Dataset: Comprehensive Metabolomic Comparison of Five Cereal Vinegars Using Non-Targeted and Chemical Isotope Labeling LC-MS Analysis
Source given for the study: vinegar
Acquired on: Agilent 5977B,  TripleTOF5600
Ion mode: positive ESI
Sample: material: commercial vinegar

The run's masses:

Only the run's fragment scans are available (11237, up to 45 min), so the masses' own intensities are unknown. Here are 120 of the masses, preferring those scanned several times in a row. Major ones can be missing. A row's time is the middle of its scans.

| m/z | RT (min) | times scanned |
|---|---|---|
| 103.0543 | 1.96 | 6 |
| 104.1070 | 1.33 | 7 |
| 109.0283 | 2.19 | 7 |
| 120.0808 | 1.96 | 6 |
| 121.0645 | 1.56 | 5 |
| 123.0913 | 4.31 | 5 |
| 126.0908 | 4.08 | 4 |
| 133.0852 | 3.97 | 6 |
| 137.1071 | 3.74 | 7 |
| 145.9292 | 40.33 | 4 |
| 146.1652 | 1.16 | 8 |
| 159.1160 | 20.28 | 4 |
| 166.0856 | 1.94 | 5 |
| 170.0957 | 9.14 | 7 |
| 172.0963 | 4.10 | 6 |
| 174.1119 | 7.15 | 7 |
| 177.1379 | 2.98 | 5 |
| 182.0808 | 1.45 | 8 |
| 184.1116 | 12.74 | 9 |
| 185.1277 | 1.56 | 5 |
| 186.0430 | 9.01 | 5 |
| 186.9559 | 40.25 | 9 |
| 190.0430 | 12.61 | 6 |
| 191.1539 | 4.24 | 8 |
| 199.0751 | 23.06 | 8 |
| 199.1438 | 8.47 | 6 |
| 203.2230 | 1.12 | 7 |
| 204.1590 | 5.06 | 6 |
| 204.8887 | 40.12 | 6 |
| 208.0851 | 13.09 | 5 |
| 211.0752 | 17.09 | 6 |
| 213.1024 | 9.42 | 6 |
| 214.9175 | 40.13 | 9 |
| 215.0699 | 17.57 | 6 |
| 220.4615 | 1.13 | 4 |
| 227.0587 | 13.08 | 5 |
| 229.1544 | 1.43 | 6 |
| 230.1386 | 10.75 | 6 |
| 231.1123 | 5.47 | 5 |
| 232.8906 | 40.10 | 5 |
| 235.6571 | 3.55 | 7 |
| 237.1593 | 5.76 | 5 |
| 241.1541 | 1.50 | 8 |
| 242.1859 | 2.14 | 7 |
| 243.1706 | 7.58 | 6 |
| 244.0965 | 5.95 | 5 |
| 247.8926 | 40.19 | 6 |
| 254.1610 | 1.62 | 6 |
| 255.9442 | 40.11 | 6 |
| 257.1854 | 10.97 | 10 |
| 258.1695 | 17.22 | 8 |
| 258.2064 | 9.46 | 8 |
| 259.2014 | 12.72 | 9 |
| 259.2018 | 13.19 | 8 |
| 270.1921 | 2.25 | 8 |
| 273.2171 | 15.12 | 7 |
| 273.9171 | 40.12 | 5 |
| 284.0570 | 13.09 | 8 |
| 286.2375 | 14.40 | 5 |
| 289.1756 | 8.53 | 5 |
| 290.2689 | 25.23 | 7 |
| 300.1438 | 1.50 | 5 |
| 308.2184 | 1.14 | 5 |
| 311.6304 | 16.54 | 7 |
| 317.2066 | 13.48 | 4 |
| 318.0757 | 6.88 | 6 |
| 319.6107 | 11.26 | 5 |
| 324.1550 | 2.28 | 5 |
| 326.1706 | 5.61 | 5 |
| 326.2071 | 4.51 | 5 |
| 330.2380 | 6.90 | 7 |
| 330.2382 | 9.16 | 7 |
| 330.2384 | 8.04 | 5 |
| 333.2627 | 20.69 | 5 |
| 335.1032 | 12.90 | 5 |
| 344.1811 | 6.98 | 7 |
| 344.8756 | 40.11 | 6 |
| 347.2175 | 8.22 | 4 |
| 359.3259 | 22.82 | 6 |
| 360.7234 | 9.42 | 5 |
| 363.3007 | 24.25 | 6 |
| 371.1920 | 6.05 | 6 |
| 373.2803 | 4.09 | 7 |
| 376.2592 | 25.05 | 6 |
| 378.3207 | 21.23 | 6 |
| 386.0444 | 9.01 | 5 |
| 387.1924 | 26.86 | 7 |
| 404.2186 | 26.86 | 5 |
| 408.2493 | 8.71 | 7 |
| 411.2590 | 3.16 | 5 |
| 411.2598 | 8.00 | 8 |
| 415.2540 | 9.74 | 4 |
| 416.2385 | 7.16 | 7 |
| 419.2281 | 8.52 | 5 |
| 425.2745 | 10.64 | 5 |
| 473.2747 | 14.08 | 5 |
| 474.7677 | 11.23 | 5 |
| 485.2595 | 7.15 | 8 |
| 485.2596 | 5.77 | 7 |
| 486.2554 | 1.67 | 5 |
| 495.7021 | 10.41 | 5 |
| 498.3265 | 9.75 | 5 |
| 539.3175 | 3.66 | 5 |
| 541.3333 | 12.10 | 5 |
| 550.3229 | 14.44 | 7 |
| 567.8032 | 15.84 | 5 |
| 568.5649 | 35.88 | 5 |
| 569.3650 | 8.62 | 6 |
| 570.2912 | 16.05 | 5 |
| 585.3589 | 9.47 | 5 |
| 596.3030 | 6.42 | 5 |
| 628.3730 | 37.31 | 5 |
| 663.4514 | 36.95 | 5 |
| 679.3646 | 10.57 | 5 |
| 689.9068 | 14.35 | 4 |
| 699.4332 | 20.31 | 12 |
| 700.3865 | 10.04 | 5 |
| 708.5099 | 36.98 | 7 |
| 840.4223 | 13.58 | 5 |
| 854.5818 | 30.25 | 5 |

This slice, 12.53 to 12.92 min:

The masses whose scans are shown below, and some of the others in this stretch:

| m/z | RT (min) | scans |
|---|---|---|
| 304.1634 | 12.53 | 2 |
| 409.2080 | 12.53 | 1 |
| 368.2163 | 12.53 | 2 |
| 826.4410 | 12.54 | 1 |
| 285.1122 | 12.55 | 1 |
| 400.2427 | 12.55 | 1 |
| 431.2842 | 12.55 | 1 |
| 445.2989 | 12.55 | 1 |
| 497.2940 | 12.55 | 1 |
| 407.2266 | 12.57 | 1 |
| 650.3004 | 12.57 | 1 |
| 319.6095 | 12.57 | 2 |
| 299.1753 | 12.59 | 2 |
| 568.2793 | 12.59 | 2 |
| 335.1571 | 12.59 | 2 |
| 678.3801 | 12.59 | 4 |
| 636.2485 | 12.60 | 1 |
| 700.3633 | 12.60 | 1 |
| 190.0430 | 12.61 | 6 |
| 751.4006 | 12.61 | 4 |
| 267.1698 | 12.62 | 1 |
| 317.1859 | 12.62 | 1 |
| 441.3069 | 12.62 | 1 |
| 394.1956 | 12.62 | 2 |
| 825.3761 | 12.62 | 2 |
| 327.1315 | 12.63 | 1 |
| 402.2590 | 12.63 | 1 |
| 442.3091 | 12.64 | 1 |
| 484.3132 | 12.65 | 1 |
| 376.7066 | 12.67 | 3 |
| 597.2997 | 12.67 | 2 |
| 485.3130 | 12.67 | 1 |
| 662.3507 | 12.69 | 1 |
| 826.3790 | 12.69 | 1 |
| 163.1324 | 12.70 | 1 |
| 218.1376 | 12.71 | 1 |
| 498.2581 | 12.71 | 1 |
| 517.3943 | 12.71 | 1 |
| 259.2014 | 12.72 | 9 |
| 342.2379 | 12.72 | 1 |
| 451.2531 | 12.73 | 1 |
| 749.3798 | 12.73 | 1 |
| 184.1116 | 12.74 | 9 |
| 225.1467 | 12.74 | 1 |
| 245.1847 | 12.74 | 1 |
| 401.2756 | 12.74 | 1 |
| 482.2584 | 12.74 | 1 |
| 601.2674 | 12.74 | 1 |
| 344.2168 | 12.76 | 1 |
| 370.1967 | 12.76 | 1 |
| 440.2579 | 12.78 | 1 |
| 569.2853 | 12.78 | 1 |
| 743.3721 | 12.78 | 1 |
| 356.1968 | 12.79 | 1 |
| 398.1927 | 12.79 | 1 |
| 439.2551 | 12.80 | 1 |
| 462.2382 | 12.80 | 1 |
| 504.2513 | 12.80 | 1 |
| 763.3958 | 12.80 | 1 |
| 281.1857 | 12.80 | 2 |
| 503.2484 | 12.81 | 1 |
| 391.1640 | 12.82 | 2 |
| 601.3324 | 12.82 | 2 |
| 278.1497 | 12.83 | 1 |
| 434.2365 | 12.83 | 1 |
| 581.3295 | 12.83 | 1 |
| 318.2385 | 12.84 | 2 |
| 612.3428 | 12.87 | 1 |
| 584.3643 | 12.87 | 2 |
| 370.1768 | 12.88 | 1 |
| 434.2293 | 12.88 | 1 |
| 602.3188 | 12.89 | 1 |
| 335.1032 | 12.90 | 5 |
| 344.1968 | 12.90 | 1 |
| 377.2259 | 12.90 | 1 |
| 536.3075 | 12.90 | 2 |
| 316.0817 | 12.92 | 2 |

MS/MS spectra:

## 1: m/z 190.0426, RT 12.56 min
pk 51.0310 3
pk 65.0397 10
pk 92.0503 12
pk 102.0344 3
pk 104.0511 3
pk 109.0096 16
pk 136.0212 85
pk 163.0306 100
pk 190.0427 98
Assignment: Tentative composition C9H8N3S+. The call may need more than this one scan.

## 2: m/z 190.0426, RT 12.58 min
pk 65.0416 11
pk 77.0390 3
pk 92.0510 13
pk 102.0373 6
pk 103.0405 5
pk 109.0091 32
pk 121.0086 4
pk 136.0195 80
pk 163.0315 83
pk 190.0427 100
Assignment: Tentative composition C9H8N3S+. The call may need more than this one scan.

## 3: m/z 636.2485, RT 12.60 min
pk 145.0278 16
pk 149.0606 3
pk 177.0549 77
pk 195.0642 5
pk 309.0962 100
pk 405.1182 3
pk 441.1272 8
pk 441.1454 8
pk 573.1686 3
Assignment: Ion C27H42NO16+, likely [M+NH4]+ of C27H38O16; structure open. Class: Cinnamic acids and derivatives.
Peaks: m/z 145.0278 C9H5O2+; m/z 177.0549 C10H9O3+; m/z 195.0642 C10H11O4+; m/z 309.0962 C15H17O7+; m/z 441.1454 C13H29O16+

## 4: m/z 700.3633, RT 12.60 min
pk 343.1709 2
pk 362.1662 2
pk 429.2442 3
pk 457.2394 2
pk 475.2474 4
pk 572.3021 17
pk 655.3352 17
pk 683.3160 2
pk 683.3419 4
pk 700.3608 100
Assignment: Ion C32H51N7NaO9+, likely [M+Na]+ of C32H51N7O9; structure open. Class: Polypeptides. This ion alone may not settle the call.
Peaks: m/z 683.3419 C32H48N6NaO9+ (NH3 lost); m/z 700.3608 C32H51N7NaO9+ (precursor)

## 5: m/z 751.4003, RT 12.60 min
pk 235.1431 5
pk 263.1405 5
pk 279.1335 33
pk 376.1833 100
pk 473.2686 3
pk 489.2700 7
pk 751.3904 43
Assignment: Ion C39H55N6O9+, likely [M+H]+ of C39H54N6O9; structure open. Class: Polypeptides.
Ranked candidates for C39H54N6O9 [M+H]+: CCC(C)C(NC(=O)C(NC(=O)C(N)Cc1ccc(O)cc1)C(C)C)C(=O)N1CCCC1C(=O)N1CCCC1C(=O)NC(Cc1ccc(O)cc1)C(=O)O (in silico) 7%; CC(C)CC(NC(=O)C(NC(=O)C(N)Cc1ccc(O)cc1)C(C)C)C(=O)N1CCCC1C(=O)N1CCCC1C(=O)NC(Cc1ccc(O)cc1)C(=O)O (in silico) 6%; something else 87%
Peaks: m/z 263.1405 C14H19N2O3+; m/z 279.1335 C14H19N2O4+

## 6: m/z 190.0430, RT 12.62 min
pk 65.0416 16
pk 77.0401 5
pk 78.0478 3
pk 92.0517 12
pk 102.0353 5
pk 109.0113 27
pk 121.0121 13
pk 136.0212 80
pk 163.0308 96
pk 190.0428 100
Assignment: Tentative composition C9H8N3S+. The call may need more than this one scan.

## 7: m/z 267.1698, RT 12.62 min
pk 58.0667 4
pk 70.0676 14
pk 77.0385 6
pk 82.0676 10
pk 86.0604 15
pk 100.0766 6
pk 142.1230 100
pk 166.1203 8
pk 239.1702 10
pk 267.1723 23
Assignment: Tentative composition C14H23N2O3+. The call may need more than this one scan.
Peaks: m/z 77.0385 C6H5+; m/z 86.0604 C4H8NO+; m/z 100.0766 C5H10NO+; m/z 142.1230 C8H16NO+; m/z 267.1723 C14H23N2O3+ (precursor)

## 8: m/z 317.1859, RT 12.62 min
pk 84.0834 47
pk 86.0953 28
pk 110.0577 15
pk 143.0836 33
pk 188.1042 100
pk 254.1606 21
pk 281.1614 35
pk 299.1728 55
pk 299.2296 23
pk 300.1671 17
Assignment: No annotation.

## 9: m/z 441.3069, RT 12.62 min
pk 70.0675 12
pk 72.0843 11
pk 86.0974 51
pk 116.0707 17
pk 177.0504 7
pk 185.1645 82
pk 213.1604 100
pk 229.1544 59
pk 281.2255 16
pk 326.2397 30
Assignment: Ion C22H41N4O5+, likely [M+H]+ of C22H40N4O5; structure open.
Peaks: m/z 86.0974 C5H12N+; m/z 116.0707 C5H10NO2+; m/z 177.0504 C5H9N2O5+; m/z 185.1645 C10H21N2O+; m/z 213.1604 C11H21N2O2+; m/z 229.1544 C11H21N2O3+

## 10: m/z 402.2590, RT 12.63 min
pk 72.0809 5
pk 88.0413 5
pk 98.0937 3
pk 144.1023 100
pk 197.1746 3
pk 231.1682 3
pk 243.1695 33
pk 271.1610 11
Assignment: Ion C19H36N3O6+, likely [M+H]+ of C19H35N3O6; structure open. Class: Carboxylic acids and derivatives.
Peaks: m/z 72.0809 C4H10N+; m/z 144.1023 C7H14NO2+; m/z 243.1695 C12H23N2O3+

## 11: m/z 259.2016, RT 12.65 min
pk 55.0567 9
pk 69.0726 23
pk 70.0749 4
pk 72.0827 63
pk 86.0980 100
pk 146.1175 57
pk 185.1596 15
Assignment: Tentative composition C13H27N2O3+. This scan alone may not settle the call. Much of the strong signal is not assigned to this ion.

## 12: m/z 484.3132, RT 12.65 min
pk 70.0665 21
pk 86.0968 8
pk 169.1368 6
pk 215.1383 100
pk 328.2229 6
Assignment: Ion C23H42N5O6+, likely [M+H]+ of C23H41N5O6; structure open. Class: Polypeptides.
Peaks: m/z 86.0968 C5H12N+; m/z 328.2229 C16H30N3O4+

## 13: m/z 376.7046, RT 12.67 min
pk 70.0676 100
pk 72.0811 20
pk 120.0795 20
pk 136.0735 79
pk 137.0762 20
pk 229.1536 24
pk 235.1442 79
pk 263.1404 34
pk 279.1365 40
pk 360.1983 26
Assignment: Small ions: 72.0811 C4H10N+.

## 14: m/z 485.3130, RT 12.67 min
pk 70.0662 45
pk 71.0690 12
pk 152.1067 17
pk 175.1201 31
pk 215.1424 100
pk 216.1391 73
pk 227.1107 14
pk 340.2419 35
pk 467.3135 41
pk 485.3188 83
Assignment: Tentative composition C23H42N5O6+. The selected precursor is its M+1 isotope peak.

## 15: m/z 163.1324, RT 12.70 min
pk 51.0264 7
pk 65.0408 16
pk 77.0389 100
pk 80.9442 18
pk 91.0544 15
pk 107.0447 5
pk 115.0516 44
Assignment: Tentative composition C8H19O3+.

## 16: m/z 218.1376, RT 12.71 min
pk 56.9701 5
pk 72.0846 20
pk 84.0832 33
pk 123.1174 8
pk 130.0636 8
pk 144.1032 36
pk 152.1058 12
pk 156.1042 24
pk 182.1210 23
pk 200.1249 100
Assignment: Tentative composition C10H20NO4+. This scan alone may not settle the call.

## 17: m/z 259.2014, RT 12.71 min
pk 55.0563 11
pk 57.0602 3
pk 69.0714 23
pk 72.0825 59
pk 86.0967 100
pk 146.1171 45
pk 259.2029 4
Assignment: Ion C13H27N2O3+, likely [M+H]+ of C13H26N2O3; structure open. Class: Carboxylic acids and derivatives. This scan alone may not settle the call.
Ranked candidates for C13H26N2O3 [M+H]+: CCC(C)C(NC(=O)C(N)CC(C)C)C(=O)OC (in silico) 9%; Leu-leu-ome, COC(=O)C(CC(C)C)NC(=O)C(N)CC(C)C 4%; something else 87%
Peaks: m/z 86.0967 C5H12N+; m/z 146.1171 C7H16NO2+; m/z 259.2029 C13H27N2O3+ (precursor)

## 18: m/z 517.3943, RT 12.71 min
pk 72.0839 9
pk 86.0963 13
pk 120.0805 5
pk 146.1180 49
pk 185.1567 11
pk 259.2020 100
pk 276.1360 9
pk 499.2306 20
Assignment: Appears at about the same time as scan 17, and together they fit one molecule, C13H26N2O3, as [M+H]+ there and [2M+H]+ here. The ion is then C26H53N4O6+.
Peaks: m/z 86.0963 C5H12N+; m/z 120.0805 C8H10N+; m/z 146.1180 C7H16NO2+; m/z 259.2020 C13H27N2O3+

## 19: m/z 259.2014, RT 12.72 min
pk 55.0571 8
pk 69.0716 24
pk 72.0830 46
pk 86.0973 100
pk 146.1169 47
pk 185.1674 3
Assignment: Ion C13H27N2O3+, likely [M+H]+ of C13H26N2O3; structure open. Class: Carboxylic acids and derivatives. This scan alone may not settle the call.
Ranked candidates for C13H26N2O3 [M+H]+: CCC(C)C(NC(=O)C(N)CC(C)C)C(=O)OC (in silico) 9%; Leu-leu-ome, COC(=O)C(CC(C)C)NC(=O)C(N)CC(C)C 4%; something else 87%
Peaks: m/z 86.0973 C5H12N+; m/z 146.1169 C7H16NO2+

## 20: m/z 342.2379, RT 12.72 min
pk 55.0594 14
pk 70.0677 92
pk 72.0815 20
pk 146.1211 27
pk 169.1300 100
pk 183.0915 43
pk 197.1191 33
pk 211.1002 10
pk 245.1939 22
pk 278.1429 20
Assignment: Ion C17H32N3O4+, likely [M+H]+ of C17H31N3O4; structure open. Much of the strong signal is not assigned to this ion.

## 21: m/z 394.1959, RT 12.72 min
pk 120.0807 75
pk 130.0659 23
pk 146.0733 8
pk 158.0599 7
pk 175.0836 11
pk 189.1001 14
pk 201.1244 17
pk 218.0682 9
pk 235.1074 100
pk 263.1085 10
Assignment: Ion C19H28N3O6+, likely [M+H]+ of C19H27N3O6; structure open. Class: Polypeptides.
Peaks: m/z 120.0807 C8H10N+; m/z 130.0659 C9H8N+; m/z 158.0599 C10H8NO+; m/z 201.1244 C9H17N2O3+; m/z 235.1074 C12H15N2O3+; m/z 263.1085 C18H15O2+

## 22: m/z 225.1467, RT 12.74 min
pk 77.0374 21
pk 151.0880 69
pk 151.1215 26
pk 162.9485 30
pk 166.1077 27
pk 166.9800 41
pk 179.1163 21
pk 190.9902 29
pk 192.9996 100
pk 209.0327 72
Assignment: Unknown.

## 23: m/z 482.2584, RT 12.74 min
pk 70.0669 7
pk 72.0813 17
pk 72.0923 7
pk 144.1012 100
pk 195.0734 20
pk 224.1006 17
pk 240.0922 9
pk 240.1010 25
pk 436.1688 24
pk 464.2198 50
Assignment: Small ions: 72.0813 C4H10N+.

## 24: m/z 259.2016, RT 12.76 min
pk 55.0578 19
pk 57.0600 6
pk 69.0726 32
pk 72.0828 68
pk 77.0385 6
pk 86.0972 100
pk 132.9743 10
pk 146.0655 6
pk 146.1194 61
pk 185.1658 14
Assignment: Ion formula C13H27N2O3+; adduct and structure open. This scan alone may not settle the call. Much of the strong signal is not assigned to this ion.

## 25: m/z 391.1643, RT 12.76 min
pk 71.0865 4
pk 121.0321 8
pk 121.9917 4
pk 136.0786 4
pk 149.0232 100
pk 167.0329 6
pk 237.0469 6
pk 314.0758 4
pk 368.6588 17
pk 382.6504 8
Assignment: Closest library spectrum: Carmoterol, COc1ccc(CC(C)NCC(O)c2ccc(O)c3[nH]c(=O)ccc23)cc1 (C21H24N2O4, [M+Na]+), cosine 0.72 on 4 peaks; too weak to name it.

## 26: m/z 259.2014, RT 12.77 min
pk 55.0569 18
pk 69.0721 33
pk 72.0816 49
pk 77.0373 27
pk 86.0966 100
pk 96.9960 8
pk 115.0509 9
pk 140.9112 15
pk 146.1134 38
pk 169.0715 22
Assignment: Ion formula C13H27N2O3+; adduct and structure open. This scan alone may not settle the call.

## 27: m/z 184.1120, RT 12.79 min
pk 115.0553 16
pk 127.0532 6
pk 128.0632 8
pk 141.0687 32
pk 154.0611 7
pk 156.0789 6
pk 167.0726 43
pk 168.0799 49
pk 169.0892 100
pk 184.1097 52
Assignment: Formula candidates: C13H14N+ 0.92. Top candidate: [M+H]+ of C13H13N. If C13H14N+: fragment formulas: 168.0799 C12H10N+, 115.0553 C9H7+.

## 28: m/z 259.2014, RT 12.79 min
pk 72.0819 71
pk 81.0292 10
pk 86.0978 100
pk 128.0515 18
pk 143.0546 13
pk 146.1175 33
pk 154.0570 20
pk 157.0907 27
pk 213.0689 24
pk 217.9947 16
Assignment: Ion C13H27N2O3+, likely [M+H]+ of C13H26N2O3; structure open.

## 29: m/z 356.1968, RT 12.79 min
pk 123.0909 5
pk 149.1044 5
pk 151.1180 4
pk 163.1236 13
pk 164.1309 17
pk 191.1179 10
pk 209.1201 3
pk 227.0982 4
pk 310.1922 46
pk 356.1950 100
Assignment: Tentative composition C20H26N3O3+.
Peaks: m/z 123.0909 C7H11N2+; m/z 163.1236 C10H15N2+; m/z 164.1309 C10H16N2+•; m/z 191.1179 C11H15N2O+; m/z 310.1922 C19H24N3O+ (CH2O2 lost); m/z 356.1950 C20H26N3O3+ (precursor)

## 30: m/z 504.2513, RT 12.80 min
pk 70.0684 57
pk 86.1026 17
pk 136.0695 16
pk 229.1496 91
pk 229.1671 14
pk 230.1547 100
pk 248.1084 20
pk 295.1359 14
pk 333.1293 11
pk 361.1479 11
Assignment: Ion formula C25H35N4O7+; adduct and structure open. The selected precursor is its M+1 isotope peak.

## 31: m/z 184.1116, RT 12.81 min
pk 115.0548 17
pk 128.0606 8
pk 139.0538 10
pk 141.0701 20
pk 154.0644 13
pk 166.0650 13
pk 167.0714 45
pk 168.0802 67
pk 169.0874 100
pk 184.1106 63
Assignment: Small ions: 141.0701 C11H9+, 115.0548 C9H7+.

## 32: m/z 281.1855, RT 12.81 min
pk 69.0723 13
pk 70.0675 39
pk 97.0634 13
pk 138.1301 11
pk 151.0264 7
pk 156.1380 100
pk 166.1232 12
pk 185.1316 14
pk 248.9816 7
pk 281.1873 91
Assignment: Tentative composition C15H25N2O3+. This scan alone may not settle the call.
Peaks: m/z 156.1380 C9H18NO+; m/z 166.1232 C10H16NO+; m/z 185.1316 C14H17+; m/z 281.1873 C15H25N2O3+ (precursor)

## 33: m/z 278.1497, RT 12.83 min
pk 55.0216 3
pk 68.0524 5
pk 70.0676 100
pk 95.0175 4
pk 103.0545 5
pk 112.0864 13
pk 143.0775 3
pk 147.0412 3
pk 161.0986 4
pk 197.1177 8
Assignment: Small ions: 112.0864 C5H10N3+, 103.0545 C8H7+.

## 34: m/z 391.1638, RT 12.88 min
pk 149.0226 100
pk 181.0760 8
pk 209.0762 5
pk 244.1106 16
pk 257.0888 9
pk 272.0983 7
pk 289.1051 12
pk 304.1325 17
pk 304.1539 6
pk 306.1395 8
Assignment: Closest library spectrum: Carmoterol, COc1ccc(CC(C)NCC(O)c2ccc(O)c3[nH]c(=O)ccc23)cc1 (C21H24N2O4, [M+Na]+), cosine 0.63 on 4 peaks; too weak to name it.

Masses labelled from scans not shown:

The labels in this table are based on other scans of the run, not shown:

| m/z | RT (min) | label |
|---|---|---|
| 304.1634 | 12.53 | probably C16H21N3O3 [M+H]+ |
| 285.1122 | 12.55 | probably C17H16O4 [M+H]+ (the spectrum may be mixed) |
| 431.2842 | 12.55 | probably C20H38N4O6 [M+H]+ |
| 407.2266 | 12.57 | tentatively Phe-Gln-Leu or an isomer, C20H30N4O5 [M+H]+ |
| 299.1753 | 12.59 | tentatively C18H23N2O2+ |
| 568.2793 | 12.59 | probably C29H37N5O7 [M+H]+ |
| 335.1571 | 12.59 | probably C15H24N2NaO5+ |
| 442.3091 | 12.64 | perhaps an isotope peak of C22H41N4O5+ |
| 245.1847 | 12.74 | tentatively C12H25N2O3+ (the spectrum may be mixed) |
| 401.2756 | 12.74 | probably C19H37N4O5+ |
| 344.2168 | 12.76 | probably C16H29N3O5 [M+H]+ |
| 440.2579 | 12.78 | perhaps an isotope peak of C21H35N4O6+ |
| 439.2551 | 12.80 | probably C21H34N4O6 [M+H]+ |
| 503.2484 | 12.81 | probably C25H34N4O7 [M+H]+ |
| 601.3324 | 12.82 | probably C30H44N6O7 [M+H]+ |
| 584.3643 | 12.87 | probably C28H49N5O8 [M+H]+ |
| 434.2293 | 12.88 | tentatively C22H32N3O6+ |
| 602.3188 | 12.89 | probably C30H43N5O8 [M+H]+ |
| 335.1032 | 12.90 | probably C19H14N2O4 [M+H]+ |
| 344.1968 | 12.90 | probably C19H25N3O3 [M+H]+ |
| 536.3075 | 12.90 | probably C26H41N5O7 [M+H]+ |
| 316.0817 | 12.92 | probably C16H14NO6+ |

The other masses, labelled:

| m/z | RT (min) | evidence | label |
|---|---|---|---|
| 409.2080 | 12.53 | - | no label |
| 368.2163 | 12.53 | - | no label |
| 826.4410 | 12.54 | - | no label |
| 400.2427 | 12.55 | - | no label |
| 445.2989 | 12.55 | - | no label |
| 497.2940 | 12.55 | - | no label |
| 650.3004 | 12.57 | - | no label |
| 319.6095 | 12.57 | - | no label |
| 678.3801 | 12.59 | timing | probably [M+H]+ of the molecule that gives 700.3633 (C32H51N7O9) |
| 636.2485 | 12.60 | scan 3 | probably C27H38O16 [M+NH4]+ |
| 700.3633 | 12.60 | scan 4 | probably C32H51N7O9 [M+Na]+ |
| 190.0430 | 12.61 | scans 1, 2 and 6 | tentatively C9H8N3S+ |
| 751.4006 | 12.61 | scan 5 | probably C39H54N6O9 [M+H]+ |
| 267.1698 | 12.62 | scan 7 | tentatively C14H23N2O3+ |
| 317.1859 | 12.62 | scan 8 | no label |
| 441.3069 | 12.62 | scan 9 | probably C22H40N4O5 [M+H]+ |
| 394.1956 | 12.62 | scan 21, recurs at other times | probably C19H27N3O6 [M+H]+ (perhaps background, or a peak's tail) |
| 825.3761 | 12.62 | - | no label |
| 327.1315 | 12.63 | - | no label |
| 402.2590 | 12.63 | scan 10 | probably C19H35N3O6 [M+H]+ |
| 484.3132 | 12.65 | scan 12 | probably C23H41N5O6 [M+H]+ |
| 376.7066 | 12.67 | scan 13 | no label |
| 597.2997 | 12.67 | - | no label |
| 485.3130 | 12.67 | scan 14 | perhaps an isotope peak of C23H42N5O6+ |
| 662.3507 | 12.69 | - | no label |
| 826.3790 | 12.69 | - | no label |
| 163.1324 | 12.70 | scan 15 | tentatively C8H19O3+ |
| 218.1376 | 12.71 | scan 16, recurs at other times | tentatively C10H20NO4+ (perhaps background, or a peak's tail) |
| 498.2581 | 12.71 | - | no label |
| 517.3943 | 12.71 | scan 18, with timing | probably [2M+H]+ of the molecule that gives 259.2014 (C13H26N2O3) |
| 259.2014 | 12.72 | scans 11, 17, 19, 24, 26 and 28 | probably C13H26N2O3 [M+H]+ |
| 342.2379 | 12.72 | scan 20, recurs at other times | probably C17H31N3O4 [M+H]+ (the spectrum may be mixed) (perhaps background, or a peak's tail) |
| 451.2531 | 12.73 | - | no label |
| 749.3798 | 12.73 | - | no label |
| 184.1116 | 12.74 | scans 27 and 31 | no label |
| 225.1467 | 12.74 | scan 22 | no label |
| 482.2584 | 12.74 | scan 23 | no label |
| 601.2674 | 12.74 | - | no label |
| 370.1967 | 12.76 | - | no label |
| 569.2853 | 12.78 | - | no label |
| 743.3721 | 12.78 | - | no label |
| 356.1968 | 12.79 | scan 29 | tentatively C20H26N3O3+ |
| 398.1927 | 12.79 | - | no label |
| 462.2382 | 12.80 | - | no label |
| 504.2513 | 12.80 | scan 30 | perhaps an isotope peak of C25H35N4O7+ |
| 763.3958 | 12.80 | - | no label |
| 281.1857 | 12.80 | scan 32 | tentatively C15H25N2O3+ |
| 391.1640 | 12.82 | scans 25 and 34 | no label |
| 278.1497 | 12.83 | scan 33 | no label |
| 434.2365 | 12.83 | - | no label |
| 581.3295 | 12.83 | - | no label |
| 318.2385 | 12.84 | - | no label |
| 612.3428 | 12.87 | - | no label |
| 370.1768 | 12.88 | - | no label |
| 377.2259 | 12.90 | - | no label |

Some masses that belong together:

- At 12.60 min, 2 masses probably come from one molecule, C32H51N7O9: 700.3633 [M+Na]+ and 678.3801 [M+H]+.
- At 12.72 min, 2 masses probably come from one molecule, C13H26N2O3: 259.2014 [M+H]+ and 517.3943 [2M+H]+.